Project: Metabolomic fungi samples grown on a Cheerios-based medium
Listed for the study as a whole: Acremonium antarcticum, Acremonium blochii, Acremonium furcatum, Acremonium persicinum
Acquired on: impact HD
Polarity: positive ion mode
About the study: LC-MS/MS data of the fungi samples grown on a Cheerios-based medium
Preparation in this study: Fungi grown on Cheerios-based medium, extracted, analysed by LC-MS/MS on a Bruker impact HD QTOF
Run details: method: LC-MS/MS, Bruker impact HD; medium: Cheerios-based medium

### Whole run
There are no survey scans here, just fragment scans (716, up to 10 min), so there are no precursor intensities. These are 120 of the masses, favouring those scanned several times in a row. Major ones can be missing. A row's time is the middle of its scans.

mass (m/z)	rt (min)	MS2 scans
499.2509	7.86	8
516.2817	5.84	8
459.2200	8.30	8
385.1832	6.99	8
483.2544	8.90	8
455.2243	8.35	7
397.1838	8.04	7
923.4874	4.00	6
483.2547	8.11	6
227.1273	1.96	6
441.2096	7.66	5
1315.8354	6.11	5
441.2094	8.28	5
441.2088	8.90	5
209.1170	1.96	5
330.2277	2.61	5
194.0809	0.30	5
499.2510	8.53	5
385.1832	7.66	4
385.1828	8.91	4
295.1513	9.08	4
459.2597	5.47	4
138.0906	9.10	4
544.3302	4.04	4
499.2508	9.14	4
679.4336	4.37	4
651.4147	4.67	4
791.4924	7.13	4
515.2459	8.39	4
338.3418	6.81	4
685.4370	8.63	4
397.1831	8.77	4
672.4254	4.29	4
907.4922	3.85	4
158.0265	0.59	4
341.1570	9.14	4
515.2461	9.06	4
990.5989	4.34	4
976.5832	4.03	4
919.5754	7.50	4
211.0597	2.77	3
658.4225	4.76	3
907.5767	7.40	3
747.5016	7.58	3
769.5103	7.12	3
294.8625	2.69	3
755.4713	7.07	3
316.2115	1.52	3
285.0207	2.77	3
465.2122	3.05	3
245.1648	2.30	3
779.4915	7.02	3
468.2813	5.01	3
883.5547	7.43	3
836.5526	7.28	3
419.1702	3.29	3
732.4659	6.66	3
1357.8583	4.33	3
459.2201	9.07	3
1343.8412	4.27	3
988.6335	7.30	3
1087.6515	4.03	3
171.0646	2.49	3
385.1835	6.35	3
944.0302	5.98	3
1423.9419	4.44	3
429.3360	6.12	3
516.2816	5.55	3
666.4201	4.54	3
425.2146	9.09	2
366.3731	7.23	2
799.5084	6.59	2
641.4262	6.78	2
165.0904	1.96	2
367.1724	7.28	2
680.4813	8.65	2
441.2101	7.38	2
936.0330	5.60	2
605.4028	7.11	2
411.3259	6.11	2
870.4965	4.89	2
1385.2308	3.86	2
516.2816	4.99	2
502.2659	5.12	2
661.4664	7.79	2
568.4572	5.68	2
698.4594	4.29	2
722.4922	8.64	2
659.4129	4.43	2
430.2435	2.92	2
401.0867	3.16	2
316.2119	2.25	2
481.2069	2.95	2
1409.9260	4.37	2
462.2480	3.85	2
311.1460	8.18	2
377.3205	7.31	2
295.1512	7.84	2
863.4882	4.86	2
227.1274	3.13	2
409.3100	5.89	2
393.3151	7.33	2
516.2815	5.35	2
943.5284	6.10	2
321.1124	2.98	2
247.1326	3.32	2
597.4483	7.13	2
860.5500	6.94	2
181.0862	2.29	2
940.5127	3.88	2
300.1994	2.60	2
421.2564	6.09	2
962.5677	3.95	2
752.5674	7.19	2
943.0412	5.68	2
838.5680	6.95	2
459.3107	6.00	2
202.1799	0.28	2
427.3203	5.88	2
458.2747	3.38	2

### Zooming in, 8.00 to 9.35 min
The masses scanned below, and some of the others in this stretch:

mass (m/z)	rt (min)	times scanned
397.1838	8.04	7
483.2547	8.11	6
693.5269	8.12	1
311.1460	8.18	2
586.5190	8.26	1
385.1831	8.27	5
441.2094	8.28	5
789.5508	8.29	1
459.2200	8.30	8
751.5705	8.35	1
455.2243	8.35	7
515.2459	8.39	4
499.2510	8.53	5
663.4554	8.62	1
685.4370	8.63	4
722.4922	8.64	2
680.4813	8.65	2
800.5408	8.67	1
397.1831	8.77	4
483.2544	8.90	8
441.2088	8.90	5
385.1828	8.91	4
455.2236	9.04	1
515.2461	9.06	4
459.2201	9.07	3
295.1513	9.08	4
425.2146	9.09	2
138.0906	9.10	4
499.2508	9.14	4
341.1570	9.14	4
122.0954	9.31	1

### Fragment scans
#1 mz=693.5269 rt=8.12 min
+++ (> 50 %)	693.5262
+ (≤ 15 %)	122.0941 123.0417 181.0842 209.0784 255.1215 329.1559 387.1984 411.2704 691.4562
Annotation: Ranked ion formulas (unconfirmed): C39H74NaO8+, score 0.15. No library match.

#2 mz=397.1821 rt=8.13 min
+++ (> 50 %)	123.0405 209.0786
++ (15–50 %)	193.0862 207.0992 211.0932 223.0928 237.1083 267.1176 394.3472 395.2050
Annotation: Tentative composition C20H29O8+. This scan alone may not settle the call. Much of the strong signal is not assigned to this ion.

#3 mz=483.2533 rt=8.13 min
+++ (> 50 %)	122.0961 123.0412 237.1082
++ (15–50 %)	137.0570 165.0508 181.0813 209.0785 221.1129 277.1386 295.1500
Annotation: Tentative composition C23H40NaO9+. This scan alone may not settle the call. Confidence 0.53.
Fragment ions:
137.0570 = C6H10NaO2+
165.0508 = C7H10NaO3+
181.0813 = C8H14NaO3+
221.1129 = C11H18NaO3+
237.1082 = C11H18NaO4+
277.1386 = C14H22NaO4+
295.1500 = C14H24NaO5+

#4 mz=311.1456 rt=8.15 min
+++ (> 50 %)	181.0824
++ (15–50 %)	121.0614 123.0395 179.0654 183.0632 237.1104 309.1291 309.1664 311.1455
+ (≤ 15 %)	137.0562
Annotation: Tentative composition C14H24NaO6+. The call may need more than this one scan. Confidence 0.54.
Fragment ions:
121.0614 = C6H10NaO+
137.0562 = C6H10NaO2+
181.0824 = C8H14NaO3+
311.1455 = C14H24NaO6+ precursor

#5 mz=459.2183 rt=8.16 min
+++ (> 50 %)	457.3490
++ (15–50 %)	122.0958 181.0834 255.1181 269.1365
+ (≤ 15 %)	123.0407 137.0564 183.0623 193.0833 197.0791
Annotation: Tentative composition C20H36NaO10+. Another ion of the same compound would help confirm this.

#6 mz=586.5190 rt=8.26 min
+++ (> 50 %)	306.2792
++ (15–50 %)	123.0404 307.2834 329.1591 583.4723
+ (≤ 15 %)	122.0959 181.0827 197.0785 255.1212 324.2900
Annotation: Tentative composition C38H68NO3+. This scan alone may not settle the call. Confidence 0.69.
Fragment ions:
122.0959 = C8H12N+
306.2792 = C20H36NO+
324.2900 = C20H38NO2+
Structure candidates for C38H67NO3 [M+H]+, most likely first:
CCCCCC=CCC=CCCCCCCCC(=O)NCCOC(=O)CCCCCCCC=CCC=CCCCCC (in silico): 0.09
CCCCCC=CCC=CCCCCCCCC(=O)N(CCO)C(=O)CCCCCCCC=CCC=CCCCCC: 0.07
something else: 0.84

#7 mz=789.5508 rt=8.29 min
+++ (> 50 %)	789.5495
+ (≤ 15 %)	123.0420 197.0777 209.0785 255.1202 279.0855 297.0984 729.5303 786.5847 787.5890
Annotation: Precursor loses C2H4O2 to 729.5303. No formula scored well. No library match.

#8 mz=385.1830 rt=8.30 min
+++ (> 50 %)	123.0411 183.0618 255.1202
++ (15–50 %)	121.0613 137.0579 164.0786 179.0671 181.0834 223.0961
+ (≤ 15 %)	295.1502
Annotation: Tentative composition C17H30NaO8+. Confidence 0.60.
Fragment ions:
121.0613 = C6H10NaO+
179.0671 = C8H12NaO3+
181.0834 = C8H14NaO3+
183.0618 = C7H12NaO4+
295.1502 = C14H24NaO5+

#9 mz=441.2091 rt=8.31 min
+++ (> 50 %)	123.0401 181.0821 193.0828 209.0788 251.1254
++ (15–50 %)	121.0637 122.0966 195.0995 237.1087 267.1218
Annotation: Tentative composition C20H34NaO9+. This scan alone may not settle the call. Confidence 0.72.
Fragment ions:
121.0637 = C8H9O+
181.0821 = C8H14NaO3+
193.0828 = C9H14NaO3+
237.1087 = C11H18NaO4+
267.1218 = C14H19O5+

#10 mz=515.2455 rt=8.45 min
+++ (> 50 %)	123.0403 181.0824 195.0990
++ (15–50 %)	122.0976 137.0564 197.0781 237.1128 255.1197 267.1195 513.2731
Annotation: Tentative composition C23H40NaO11+. This scan alone may not settle the call. Confidence 0.74.
Fragment ions:
137.0564 = C6H10NaO2+
181.0824 = C8H14NaO3+
195.0990 = C9H16NaO3+
197.0781 = C8H14NaO4+
237.1128 = C13H17O4+

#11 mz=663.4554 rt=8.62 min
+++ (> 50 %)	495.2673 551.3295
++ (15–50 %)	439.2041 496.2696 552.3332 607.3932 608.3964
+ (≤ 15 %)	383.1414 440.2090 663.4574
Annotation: Level 2: Tris(2,4-di-tert-butylphenyl)phosphate | C42H63O4P | [M+H]+ | c1cc(OP(=O)(Oc2ccc(C(C)(C)C)cc2C(C)(C)C)Oc2ccc(C(C)(C)C)cc2C(C)(C)C)c(C(C)(C)C)cc1C(C)(C)C. Belongs to Organic acids and derivatives > Organic phosphoric acids and derivatives.
Fragment ions:
383.1414 = C22H24O4P+
439.2041 = C26H32O4P+
495.2673 = C30H40O4P+
551.3295 = C34H48O4P+
607.3932 = C38H56O4P+
663.4574 = C42H64O4P+ precursor

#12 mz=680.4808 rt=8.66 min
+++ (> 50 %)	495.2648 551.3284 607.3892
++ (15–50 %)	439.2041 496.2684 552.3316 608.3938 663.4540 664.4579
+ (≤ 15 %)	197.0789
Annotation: Appears at about the same time as scan 11, and the two masses fit one molecule, C42H63O4P, as [M+H]+ there and [M+NH4]+ here. Likely Tris(2,4-di-tert-butylphenyl)phosphate, CC(C)(C)c1ccc(OP(=O)(Oc2ccc(C(C)(C)C)cc2C(C)(C)C)Oc2ccc(C(C)(C)C)cc2C(C)(C)C)c(C(C)(C)C)c1 (C42H63O4P, [M+NH4]+). Confidence 0.77. Likely class: Organic phosphoric acids and derivatives.
Fragment ions:
439.2041 = C26H32O4P+
495.2648 = C30H40O4P+
551.3284 = C34H48O4P+
607.3892 = C38H56O4P+
663.4540 = C42H64O4P+
Structure candidates for C42H63O4P [M+NH4]+, most likely first:
Tris(2,4-di-tert-butylphenyl)phosphate, CC(C)(C)c1ccc(OP(=O)(Oc2ccc(C(C)(C)C)cc2C(C)(C)C)Oc2ccc(C(C)(C)C)cc2C(C)(C)C)c(C(C)(C)C)c1: 0.77
something else: 0.23

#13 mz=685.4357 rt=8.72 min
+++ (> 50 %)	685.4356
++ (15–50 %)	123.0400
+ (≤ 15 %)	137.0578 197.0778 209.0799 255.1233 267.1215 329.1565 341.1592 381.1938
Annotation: Elutes with scan 11, and together they fit one molecule, C42H63O4P, as [M+H]+ there and [M+Na]+ here. That would make the ion C42H63NaO4P+.

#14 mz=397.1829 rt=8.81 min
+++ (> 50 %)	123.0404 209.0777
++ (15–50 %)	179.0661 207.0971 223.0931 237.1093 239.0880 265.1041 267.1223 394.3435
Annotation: Tentative composition C20H29O8+. This scan alone may not settle the call. Much of the strong signal is not assigned to this ion.

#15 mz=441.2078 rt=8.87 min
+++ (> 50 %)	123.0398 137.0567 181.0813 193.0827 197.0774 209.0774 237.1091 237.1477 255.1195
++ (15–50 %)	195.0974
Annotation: Likely formula C20H34O9 ([M+Na]+, ion C20H34NaO9+). This scan alone may not settle the call. Confidence 0.79.
Fragment ions:
137.0567 = C6H10NaO2+
181.0813 = C8H14NaO3+
193.0827 = C9H14NaO3+
195.0974 = C9H16NaO3+
197.0774 = C8H14NaO4+
209.0774 = C9H14NaO4+
237.1477 = C14H21O3+

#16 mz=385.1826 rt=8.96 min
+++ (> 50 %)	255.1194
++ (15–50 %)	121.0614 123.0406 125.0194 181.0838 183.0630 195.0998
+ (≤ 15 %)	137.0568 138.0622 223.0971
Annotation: Tentative composition C17H30NaO8+. Confidence 0.60.
Fragment ions:
121.0614 = C6H10NaO+
125.0194 = C4H6NaO3+
137.0568 = C6H10NaO2+
255.1194 = C11H20NaO5+

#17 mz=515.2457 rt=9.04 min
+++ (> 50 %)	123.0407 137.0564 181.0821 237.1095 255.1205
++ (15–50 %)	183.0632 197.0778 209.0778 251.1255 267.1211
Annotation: Tentative composition C21H35N6O9+. The call may need more than this one scan. Confidence 0.65.
Fragment ions:
197.0778 = C6H9N6O2+
209.0778 = C7H9N6O2+

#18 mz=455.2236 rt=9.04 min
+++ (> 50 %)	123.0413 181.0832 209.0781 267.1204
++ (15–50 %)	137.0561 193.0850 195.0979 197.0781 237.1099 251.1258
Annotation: Tentative composition C21H36NaO9+. This scan alone may not settle the call. Confidence 0.76.
Fragment ions:
137.0561 = C6H10NaO2+
181.0832 = C8H14NaO3+
193.0850 = C11H13O3+
195.0979 = C9H16NaO3+
197.0781 = C8H14NaO4+
209.0781 = C9H14NaO4+

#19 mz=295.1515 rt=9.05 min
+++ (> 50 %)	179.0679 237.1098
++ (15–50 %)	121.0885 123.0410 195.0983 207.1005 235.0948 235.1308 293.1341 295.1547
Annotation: Tentative composition C14H24NaO5+. Confidence 0.80.
Fragment ions:
179.0679 = C8H12NaO3+
195.0983 = C9H16NaO3+
207.1005 = C12H15O3+
235.0948 = C11H16NaO4+
Structure candidates for C14H24O5 [M+Na]+, most likely first:
1,2-bis[(4S)-2,2-dimethyl-1,3-dioxolan-4-yl]but-3-en-2-ol, C=CC(O)(CC1COC(C)(C)O1)C1COC(C)(C)O1: 0.15
something else: 0.85

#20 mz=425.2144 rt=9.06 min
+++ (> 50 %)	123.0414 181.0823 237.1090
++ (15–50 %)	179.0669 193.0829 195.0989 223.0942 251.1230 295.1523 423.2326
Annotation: Likely formula C20H34O8 ([M+Na]+, ion C20H34NaO8+). Confidence 0.89.
Fragment ions:
179.0669 = C8H12NaO3+
181.0823 = C8H14NaO3+
193.0829 = C9H14NaO3+
195.0989 = C9H16NaO3+
237.1090 = C11H18NaO4+
251.1230 = C12H20NaO4+

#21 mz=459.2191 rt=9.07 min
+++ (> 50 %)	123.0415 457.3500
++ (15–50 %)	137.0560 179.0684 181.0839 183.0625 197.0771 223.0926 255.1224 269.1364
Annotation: Likely magnesium adduct ion: MgC16H38N3O8Cl+. Confidence 0.85.

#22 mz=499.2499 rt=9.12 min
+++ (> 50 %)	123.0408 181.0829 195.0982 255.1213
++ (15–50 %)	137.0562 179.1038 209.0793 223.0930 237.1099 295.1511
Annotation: Tentative composition C23H40NaO10+. This scan alone may not settle the call. Confidence 0.72.
Fragment ions:
137.0562 = C6H10NaO2+
179.1038 = C9H16NaO2+
181.0829 = C8H14NaO3+
195.0982 = C9H16NaO3+
209.0793 = C11H13O4+
223.0930 = C10H16NaO4+

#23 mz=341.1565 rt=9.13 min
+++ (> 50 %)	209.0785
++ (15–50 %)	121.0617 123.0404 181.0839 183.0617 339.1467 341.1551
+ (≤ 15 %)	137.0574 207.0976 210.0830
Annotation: Tentative composition C15H26NaO7+. The call may need more than this one scan. Confidence 0.68.
Fragment ions:
121.0617 = C6H10NaO+
137.0574 = C6H10NaO2+
183.0617 = C7H12NaO4+
207.0976 = C10H16NaO3+
209.0785 = C9H14NaO4+
341.1551 = C15H26NaO7+ precursor

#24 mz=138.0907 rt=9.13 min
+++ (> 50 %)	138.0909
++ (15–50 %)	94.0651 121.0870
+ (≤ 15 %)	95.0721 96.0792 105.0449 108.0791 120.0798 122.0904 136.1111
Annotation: Likely formula C8H11NO ([M+H]+, ion C8H12NO+). Confidence 0.89.
Fragment ions:
94.0651 = C6H8N+
96.0792 = C6H10N+
108.0791 = C7H10N+
120.0798 = C8H10N+
138.0909 = C8H12NO+ precursor

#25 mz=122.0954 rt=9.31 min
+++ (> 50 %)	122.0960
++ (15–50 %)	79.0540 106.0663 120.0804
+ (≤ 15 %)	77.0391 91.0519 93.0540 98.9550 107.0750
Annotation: Tentative composition C8H12N+. This scan alone may not settle the call.

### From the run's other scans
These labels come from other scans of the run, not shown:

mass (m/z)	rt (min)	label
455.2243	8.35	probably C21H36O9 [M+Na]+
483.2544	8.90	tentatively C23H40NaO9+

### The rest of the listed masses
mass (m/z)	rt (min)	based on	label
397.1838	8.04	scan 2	tentatively C20H29O8+ (the spectrum may be mixed)
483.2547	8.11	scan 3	tentatively C23H40NaO9+
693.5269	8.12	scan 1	unknown
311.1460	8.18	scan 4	tentatively C14H24NaO6+
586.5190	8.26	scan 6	tentatively C38H68NO3+
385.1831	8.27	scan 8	tentatively C17H30NaO8+
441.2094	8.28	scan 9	tentatively C20H34NaO9+
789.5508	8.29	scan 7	unknown
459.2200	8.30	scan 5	tentatively C20H36NaO10+
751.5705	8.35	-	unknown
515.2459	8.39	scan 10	tentatively C23H40NaO11+
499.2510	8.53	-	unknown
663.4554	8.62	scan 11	putatively Tris(2,4-di-tert-butylphenyl)phosphate, C42H63O4P [M+H]+, usually a lab contaminant
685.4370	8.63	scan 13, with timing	probably [M+Na]+ of the molecule that gives 663.4554 (putatively Tris(2,4-di-tert-butylphenyl)phosphate), usually a lab contaminant
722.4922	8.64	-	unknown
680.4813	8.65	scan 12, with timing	probably [M+NH4]+ of the molecule that gives 663.4554 (putatively Tris(2,4-di-tert-butylphenyl)phosphate), usually a lab contaminant
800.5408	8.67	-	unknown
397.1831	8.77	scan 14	tentatively C20H29O8+ (the spectrum may be mixed)
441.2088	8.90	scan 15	probably C20H34O9 [M+Na]+
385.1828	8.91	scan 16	tentatively C17H30NaO8+
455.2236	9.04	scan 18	tentatively C21H36NaO9+
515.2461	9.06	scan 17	tentatively C21H35N6O9+
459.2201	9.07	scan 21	probably a magnesium adduct ion
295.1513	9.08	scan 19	tentatively C14H24NaO5+
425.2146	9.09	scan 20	probably C20H34O8 [M+Na]+
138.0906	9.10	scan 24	probably C8H11NO [M+H]+
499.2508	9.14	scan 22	tentatively C23H40NaO10+
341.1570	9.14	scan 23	tentatively C15H26NaO7+
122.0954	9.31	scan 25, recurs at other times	tentatively C8H12N+ (perhaps background, or a peak's tail)

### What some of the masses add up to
- At 8.62 min, 3 masses probably come from one molecule, putatively Tris(2,4-di-tert-butylphenyl)phosphate (C42H63O4P), usually a lab contaminant: 663.4554 [M+H]+, 685.4370 [M+Na]+ and 680.4813 [M+NH4]+.